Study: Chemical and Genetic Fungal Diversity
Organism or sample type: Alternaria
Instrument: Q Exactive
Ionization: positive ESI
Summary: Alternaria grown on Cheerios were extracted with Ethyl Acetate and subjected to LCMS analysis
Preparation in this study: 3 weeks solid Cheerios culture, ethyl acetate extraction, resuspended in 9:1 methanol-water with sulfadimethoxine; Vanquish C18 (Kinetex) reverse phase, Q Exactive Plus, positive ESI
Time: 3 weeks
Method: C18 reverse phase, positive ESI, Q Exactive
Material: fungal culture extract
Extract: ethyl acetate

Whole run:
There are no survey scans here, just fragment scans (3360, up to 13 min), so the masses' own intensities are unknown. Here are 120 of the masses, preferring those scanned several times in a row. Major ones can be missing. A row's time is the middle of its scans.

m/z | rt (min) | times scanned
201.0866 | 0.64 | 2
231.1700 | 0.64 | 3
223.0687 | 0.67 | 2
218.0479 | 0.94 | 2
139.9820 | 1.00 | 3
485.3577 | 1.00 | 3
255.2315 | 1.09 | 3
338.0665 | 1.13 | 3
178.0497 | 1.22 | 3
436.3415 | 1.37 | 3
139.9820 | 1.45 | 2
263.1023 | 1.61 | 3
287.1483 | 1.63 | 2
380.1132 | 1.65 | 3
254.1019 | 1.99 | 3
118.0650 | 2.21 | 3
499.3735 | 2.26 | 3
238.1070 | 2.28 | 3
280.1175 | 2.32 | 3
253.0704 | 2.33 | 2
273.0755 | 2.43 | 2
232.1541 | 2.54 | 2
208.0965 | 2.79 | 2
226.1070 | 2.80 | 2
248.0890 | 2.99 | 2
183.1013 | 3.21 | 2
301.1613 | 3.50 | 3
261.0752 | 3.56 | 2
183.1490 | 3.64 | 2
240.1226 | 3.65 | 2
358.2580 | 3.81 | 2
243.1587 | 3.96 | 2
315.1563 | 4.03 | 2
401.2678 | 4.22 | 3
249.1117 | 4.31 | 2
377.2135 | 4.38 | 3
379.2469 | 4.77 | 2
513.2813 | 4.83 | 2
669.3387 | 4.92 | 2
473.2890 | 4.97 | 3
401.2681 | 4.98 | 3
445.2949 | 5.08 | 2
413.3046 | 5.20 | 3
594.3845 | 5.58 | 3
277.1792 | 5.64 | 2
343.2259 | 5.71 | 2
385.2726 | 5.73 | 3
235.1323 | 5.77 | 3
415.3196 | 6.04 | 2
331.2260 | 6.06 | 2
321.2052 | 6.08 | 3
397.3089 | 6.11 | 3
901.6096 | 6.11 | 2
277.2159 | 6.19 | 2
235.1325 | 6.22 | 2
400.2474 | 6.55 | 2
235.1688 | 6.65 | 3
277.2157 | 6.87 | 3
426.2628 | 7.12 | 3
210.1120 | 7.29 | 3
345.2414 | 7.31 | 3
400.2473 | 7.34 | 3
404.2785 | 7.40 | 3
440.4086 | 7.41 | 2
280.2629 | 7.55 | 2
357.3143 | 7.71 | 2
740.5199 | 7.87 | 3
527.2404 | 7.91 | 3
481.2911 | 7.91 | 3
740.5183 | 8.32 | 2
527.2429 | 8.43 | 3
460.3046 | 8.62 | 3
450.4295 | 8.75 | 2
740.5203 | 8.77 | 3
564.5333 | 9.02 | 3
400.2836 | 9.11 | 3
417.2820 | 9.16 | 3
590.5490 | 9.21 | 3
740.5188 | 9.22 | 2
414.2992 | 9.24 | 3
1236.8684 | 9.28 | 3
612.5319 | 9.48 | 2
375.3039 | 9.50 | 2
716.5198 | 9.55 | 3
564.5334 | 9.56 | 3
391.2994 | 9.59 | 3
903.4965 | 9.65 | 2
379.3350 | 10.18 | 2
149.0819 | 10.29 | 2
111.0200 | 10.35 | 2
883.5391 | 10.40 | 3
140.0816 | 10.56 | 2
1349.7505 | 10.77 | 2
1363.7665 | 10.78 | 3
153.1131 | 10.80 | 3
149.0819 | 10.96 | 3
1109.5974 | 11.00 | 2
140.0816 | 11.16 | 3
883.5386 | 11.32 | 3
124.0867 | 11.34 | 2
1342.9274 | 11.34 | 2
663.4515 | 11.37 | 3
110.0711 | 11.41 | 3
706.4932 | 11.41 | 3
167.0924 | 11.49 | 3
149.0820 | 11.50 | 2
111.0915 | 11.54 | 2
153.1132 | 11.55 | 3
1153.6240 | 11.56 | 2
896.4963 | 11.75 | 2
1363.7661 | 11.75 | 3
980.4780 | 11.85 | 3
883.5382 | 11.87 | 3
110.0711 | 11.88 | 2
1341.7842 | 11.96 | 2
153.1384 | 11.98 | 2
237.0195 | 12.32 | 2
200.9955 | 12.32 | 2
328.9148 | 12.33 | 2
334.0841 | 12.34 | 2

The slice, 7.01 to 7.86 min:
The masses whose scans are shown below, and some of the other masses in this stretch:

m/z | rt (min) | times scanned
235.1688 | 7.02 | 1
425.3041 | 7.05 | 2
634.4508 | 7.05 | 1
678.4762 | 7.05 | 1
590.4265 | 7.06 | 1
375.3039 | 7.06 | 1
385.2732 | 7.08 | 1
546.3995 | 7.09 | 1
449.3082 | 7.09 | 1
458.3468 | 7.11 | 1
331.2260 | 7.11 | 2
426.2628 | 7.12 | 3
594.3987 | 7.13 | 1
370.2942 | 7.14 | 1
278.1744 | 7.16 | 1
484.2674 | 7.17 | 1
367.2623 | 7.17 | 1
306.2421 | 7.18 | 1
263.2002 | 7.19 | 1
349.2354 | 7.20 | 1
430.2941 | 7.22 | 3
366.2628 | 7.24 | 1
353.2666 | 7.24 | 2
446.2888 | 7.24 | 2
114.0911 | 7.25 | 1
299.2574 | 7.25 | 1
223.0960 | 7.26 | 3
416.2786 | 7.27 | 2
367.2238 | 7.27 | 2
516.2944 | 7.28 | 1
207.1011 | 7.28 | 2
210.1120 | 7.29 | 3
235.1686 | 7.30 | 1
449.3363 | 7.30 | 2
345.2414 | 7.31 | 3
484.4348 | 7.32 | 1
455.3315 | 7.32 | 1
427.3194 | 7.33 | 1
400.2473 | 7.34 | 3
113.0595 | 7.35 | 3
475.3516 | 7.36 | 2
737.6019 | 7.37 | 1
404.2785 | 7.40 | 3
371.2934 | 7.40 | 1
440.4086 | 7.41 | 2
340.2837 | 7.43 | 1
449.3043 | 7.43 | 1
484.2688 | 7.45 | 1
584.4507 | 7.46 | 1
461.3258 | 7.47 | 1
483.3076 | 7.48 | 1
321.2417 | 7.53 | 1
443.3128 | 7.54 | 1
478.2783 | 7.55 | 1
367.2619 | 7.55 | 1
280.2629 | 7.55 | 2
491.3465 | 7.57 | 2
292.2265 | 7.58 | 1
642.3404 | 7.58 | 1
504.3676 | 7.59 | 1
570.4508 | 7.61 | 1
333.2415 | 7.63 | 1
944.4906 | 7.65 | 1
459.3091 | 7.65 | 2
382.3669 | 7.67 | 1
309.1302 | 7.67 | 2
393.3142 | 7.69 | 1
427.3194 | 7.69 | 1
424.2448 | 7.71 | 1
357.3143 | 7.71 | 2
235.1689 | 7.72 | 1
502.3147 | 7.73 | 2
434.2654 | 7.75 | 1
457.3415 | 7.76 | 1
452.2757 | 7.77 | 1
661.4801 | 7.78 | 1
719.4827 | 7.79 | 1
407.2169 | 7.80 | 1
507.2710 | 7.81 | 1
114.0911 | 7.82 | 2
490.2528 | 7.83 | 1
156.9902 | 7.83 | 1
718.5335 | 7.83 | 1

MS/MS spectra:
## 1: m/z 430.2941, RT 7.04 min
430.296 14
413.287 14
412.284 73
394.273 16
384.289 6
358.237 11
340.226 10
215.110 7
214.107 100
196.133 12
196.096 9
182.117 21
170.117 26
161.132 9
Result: Level 2: C26H39NO4 | [M+H]+ | CCC(C)c1c(O)c(C(=O)C2C3C(C)CC(C)CC3C=CC2C2(C)OC2C)c(O)n1C A positional isomer or stereoisomer could give the same spectrum.

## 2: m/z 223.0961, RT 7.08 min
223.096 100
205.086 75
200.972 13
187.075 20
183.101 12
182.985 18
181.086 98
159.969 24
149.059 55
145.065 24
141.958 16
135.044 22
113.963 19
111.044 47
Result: Ion C12H15O4+, likely [M+H]+ of C12H14O4; structure open. (p = 0.93)

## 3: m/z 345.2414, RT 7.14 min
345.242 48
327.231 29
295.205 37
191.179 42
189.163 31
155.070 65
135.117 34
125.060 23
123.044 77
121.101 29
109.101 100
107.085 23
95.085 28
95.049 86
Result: The ion is C22H33O3+. (p = 1.00) Likely class: Prenol lipids.

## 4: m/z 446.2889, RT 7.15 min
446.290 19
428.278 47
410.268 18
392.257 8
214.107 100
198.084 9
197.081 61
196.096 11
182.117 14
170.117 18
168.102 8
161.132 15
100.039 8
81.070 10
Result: Ion C26H40NO5+, likely [M+H]+ of C26H39NO5; structure open. (p = 0.92)

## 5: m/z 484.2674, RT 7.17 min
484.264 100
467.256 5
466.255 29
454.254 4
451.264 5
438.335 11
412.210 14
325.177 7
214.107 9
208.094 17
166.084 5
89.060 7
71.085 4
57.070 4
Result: Assigned ions: 466.255 C26H37NNaO5+, 325.177 C19H26NaO3+, 214.107 C10H16NO4+, 208.094 C9H15NNaO3+. Ion C26H39NNaO6+, likely [M+Na]+ of C26H39NO6; structure open. (p = 0.97)

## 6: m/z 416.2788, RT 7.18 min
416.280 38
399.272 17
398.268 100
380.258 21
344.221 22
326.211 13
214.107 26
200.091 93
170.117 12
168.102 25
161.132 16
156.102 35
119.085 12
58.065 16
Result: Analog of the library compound (CCC(C)c1c(O)c(C(=O)C2C3C(C)CC(C)CC3C=CC2C2(C)OC2C)c(O)n1C); mass difference -14.0157, -CH2. (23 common, 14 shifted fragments) Ion C25H38NO4+, neutral C25H37NO4. Reads as one CH2 fewer (demethylated form or lower homolog). The scaffold is a hypothesis.

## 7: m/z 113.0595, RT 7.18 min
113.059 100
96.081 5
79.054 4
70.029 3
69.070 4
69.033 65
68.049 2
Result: The ion is C6H9O2+. Possibly formed in the source. (p = 1.00)

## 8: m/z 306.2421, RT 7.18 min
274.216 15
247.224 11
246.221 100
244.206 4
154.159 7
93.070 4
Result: The ion is C19H32NO2+. (p = 1.00)

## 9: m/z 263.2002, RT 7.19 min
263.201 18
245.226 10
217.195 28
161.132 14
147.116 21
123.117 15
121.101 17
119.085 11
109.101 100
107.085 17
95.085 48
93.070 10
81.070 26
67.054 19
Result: The ion is C17H27O2+. (p = 1.00)

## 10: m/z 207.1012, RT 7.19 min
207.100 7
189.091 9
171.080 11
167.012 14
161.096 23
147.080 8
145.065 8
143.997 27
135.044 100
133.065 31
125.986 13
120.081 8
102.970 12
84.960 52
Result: The ion is C12H15O3+. (p = 0.99)

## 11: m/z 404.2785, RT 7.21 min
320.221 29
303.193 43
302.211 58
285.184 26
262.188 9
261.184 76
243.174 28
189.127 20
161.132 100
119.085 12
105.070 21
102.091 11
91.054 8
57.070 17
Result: Tentative composition C24H38NO4+. Another ion of the same compound would help confirm this. (p = 0.62)

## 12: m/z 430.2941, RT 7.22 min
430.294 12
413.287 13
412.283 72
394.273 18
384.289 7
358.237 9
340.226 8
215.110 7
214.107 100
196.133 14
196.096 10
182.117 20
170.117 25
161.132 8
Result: [M+H]+ of C26H39NO4; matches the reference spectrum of O=C(c1c(O)c(C(C)CC)n(C)c1O)C1C2C(C)CC(C)CC2C=CC1C1(C)OC1C. No standard was run, so an isomer is possible.

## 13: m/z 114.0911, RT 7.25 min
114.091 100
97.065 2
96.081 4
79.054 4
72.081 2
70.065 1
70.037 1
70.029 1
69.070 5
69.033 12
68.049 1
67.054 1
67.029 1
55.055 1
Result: The ion is C6H12NO+. (p = 1.00)

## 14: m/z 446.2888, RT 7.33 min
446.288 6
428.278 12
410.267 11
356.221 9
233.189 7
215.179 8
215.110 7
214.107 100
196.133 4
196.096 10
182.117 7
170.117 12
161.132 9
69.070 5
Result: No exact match. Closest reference: a known compound, CCC(C)c1c(O)c(C(=O)C2C3C(C)CC(C)CC3C=CC2C2(C)OC2C)c(O)n1C ([M+H]+ 430.2952), shifted by +15.9949 (+O). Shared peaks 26, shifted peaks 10. Likely C26H39NO5, observed as [M+H]+. Likely change: an extra oxygen (hydroxylated or oxidized form). The scaffold is a hypothesis.

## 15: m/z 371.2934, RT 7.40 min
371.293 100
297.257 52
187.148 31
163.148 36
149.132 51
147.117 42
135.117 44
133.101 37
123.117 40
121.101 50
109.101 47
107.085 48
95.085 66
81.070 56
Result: The ion is C25H39O2+. (p = 1.00)

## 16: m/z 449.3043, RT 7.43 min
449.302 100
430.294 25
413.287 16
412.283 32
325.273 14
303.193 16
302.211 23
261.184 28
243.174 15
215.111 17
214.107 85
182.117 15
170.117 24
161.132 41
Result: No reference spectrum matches. Formula: undetermined. Low-mass fragments fit 170.117 C9H16NO2+, 161.132 C12H17+.

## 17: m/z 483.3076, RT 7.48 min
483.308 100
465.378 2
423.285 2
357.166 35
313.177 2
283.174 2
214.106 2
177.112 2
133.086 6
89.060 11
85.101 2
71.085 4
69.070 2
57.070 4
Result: The ion is C28H44NaO5+. Another ion of the same compound would help confirm this. (p = 0.97)

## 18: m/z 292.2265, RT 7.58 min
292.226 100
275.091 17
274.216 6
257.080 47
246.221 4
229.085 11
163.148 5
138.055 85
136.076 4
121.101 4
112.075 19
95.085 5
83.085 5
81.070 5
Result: Assigned product ions: 274.216 C18H28NO+, 138.055 C7H8NO2+, 112.075 C6H10NO+, 81.070 C6H9+. The ion is C18H30NO2+. (p = 0.99)

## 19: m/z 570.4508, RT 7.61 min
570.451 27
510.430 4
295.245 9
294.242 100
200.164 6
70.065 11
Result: Tentative composition C36H60NO4+. Another ion of the same compound would help confirm this. (p = 0.56)

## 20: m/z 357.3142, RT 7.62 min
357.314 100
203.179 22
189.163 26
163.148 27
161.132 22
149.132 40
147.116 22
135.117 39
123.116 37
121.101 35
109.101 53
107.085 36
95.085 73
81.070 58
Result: The ion is C25H41O+. (p = 0.99)

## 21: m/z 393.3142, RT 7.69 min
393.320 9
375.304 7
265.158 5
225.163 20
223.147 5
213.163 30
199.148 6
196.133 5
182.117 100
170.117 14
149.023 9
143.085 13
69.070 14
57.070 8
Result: Tentative composition C28H41O+. This scan alone may not settle the call. Much of the strong signal is not assigned to this ion.

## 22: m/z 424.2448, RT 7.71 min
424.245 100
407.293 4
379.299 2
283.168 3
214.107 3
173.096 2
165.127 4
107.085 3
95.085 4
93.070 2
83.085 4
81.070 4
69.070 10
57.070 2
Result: Ion C24H35NNaO4+, likely [M+Na]+ of C24H35NO4; structure open. Another ion of the same compound would help confirm this. (p = 0.89)

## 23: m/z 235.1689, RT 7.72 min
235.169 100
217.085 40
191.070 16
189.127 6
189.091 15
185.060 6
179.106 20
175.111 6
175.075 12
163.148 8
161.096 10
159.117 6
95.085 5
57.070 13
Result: Peaks explained: 179.106 C11H15O2+, 161.096 C11H13O+, 57.070 C4H9+. Ion C15H23O2+, likely [M+H]+ of C15H22O2; structure open.

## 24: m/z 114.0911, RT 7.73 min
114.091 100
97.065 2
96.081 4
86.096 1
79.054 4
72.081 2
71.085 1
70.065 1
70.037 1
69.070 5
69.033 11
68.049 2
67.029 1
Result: Likely Caprolactam, OC1=NCCCCC1 (C6H11NO, [M+H]+). (p = 0.76).
Possible structures (probability):
Caprolactam, OC1=NCCCCC1 as [M+H]+: 0.76
Aminocaproic acid, NCCCCCC(=O)O as [M+H-H2O]+: 0.08
none of these: 0.16

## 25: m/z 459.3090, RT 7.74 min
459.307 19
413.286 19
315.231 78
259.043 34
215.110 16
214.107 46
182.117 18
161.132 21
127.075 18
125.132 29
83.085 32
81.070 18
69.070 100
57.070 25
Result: Fragment formulas: 315.231 C21H31O2+, 69.070 C5H9+. Tentative composition C28H43O5+. (p = 0.87)

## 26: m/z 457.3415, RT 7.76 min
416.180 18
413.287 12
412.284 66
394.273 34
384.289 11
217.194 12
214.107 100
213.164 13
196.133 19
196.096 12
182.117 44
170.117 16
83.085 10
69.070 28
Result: Ion C28H45N2O3+, likely [M+NH4]+ of C28H41NO3; structure open. This scan alone may not settle the call. (p = 0.84)

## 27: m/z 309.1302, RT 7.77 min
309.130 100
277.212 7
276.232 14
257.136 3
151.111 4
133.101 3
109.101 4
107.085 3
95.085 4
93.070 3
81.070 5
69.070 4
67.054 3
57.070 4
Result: Tentative composition C14H22NaO6+. This scan alone may not settle the call. (p = 0.73)

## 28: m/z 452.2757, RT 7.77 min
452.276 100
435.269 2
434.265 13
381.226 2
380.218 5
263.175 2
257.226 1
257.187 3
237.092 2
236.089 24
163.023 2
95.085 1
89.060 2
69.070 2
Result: Assigned ions: 434.265 C26H37NNaO3+, 236.089 C10H15NNaO4+. Likely Antibiotic PF 1052, CCC(C)C1C(=O)C(=C(O)C2C3C(C)CC(C)CC3C=CC2C2(C)OC2C)C(=O)N1C or a close isomer (C26H39NO4, [M+Na]+). (p = 0.85). Likely class: Pyrrolidines.
Possible structures for C26H39NO4 [M+Na]+ (probability):
Antibiotic PF 1052, CCC(C)C1C(=O)C(=C(O)C2C3C(C)CC(C)CC3C=CC2C2(C)OC2C)C(=O)N1C: 0.33
C=C(C(C)O)C1C=CC2CC(C)CC(C)C2C1C(O)=C1C(=O)C(C(C)CC)N(C)C1=O: 0.04
Trichobotrysin A, CCC(C)C1C(=O)C(=C(O)C2C3C(C)CCCC3C=C(C)C2C2(C)OC2C)C(=O)N1C: 0.04
none of these: 0.59

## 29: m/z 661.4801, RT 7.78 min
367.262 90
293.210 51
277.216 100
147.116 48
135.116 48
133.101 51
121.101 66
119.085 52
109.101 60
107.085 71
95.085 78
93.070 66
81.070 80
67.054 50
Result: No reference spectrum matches. Formula candidates: C43H65O5+, score 0.55. The first would be C43H64O5 as [M+H]+. Low-mass fragments fit 121.101 C9H13+, 107.085 C8H11+, 95.085 C7H11+, 93.070 C7H9+, 81.070 C6H9+.

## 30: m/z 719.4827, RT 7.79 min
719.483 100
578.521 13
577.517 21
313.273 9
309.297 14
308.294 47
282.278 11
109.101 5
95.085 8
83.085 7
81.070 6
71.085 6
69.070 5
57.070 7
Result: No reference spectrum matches. Formula: undetermined. Low-mass fragments fit 95.085 C7H11+, 83.085 C6H11+, 81.070 C6H9+, 71.085 C5H11+, 57.070 C4H9+.

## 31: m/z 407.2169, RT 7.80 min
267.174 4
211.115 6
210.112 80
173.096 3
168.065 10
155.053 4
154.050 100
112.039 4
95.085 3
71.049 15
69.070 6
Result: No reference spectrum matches. Formula candidates: C21H31N2O6+, score 0.41. Low-mass fragments fit 168.065 C8H10NO3+, 154.050 C7H8NO3+, 71.049 C4H7O+, 69.070 C5H9+.

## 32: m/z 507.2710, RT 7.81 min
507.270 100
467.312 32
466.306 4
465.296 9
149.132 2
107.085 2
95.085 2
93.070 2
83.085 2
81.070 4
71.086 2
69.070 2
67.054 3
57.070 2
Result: Tentative composition C29H40NaO6+. Another ion of the same compound would help confirm this.

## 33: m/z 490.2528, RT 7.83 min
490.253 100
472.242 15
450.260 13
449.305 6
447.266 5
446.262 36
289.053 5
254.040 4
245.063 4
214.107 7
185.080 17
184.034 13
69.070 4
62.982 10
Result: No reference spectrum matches. Formula candidates: C21H42NNaO8P+, score 0.76. The first would be C21H42NO8P as [M+Na]+. Under C21H42NNaO8P+: assigned ions: 472.242 C21H40NNaO7P+, 450.260 C21H41NO7P+, 446.262 C20H42NNaO6P+, 254.040 C5H14NNaO7P+, 214.107 C10H16NO4+, 185.080 C9H13O4+. Mass differences fit H2O to 472.242, CO2 to 446.262.

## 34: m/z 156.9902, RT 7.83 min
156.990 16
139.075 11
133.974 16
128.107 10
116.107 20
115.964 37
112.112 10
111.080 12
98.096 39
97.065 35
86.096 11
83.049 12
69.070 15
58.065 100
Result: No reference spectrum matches. Formula: undetermined.

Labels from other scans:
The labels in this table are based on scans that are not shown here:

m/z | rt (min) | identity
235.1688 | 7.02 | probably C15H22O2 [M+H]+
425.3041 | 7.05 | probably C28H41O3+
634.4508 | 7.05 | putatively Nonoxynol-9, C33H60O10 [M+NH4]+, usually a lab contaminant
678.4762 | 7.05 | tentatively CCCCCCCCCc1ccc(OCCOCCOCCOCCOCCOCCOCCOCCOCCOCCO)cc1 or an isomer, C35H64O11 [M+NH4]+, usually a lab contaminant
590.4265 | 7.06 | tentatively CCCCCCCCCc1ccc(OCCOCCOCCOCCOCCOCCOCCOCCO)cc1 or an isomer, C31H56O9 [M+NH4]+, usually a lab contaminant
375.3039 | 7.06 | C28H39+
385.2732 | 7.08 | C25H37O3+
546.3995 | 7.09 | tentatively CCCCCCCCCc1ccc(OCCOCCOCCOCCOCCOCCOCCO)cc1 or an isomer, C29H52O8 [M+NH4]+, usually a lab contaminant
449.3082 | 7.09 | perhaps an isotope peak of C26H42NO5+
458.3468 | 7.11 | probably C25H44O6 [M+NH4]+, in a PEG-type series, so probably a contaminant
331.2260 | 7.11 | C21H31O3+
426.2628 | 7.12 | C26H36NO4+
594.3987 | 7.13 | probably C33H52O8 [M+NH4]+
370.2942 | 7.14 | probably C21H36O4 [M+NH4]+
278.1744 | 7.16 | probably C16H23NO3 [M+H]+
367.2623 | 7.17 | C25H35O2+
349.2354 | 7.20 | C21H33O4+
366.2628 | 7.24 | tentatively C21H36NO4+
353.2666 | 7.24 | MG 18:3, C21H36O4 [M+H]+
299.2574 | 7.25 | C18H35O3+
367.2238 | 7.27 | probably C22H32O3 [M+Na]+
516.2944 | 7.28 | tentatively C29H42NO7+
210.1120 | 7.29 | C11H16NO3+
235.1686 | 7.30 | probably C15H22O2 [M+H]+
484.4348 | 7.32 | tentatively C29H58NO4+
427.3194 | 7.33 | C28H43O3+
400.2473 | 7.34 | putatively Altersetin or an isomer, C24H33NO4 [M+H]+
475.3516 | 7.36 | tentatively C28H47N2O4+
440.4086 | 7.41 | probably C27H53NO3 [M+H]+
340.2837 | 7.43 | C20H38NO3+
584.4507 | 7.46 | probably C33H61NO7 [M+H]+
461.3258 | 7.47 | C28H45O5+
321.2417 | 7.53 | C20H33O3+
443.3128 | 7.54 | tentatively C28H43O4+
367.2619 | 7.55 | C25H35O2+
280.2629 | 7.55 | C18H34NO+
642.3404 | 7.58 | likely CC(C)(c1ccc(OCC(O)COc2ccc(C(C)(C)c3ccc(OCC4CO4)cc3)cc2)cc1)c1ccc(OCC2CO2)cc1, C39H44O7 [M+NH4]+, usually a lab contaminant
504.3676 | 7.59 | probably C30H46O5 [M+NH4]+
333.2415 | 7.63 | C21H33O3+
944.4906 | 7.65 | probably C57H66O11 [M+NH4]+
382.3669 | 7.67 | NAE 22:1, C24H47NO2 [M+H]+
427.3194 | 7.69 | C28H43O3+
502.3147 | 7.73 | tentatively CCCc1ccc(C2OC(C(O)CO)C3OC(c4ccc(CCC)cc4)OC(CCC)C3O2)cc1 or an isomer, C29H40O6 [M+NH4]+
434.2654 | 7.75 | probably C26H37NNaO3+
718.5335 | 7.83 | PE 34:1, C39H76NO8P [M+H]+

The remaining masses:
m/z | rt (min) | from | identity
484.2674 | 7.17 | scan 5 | probably C26H39NO6 [M+Na]+
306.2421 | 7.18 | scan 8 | C19H32NO2+
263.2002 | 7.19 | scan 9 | C17H27O2+
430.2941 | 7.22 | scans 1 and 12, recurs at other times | putatively CCC(C)c1c(O)c(C(=O)C2C3C(C)CC(C)CC3C=CC2C2(C)OC2C)c(O)n1C, C26H39NO4 [M+H]+ (perhaps background, or a peak's tail)
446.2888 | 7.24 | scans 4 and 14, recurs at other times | probably C26H39NO5 [M+H]+ (perhaps background, or a peak's tail)
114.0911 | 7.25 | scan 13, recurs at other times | C6H12NO+ (perhaps background, or a peak's tail)
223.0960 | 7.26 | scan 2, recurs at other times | probably C12H14O4 [M+H]+ (perhaps background, or a peak's tail)
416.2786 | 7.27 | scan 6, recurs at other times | C25H38NO4+ (perhaps background, or a peak's tail)
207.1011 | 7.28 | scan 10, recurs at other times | C12H15O3+ (perhaps background, or a peak's tail)
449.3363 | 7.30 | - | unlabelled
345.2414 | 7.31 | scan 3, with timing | probably [M+H]+ of the molecule that gives 367.2238 (C22H32O3)
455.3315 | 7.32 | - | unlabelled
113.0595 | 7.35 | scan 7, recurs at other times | C6H9O2+ (perhaps background, or a peak's tail)
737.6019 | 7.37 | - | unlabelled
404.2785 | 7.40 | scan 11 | tentatively C24H38NO4+
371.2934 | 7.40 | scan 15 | C25H39O2+
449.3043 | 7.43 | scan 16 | unlabelled
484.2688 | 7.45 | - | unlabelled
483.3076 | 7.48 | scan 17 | probably C28H44NaO5+
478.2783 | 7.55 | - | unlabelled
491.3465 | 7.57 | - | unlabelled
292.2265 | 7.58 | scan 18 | C18H30NO2+
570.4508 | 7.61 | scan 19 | tentatively C36H60NO4+
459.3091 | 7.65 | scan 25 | tentatively C28H43O5+
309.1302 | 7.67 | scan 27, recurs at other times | tentatively C14H22NaO6+ (perhaps background, or a peak's tail)
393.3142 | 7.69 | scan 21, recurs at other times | tentatively C28H41O+ (the spectrum may be mixed) (perhaps background, or a peak's tail)
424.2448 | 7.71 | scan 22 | probably C24H35NO4 [M+Na]+
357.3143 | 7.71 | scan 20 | C25H41O+
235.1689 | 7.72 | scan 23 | probably C15H22O2 [M+H]+
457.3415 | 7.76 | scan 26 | probably C28H41NO3 [M+NH4]+
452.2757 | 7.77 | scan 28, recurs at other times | likely Antibiotic PF 1052 or an isomer, C26H39NO4 [M+Na]+ (perhaps background, or a peak's tail)
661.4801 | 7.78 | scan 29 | unlabelled
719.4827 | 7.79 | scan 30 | unlabelled
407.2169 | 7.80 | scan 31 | unlabelled
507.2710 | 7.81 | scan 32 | tentatively C29H40NaO6+
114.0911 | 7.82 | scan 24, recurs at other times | likely Caprolactam, C6H11NO [M+H]+, usually a lab contaminant (perhaps background, or a peak's tail)
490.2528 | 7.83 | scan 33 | unlabelled
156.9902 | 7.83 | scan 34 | unlabelled

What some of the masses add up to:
- At 7.27 min, 2 masses probably come from one molecule, C22H32O3: 367.2238 [M+Na]+ and 345.2414 [M+H]+.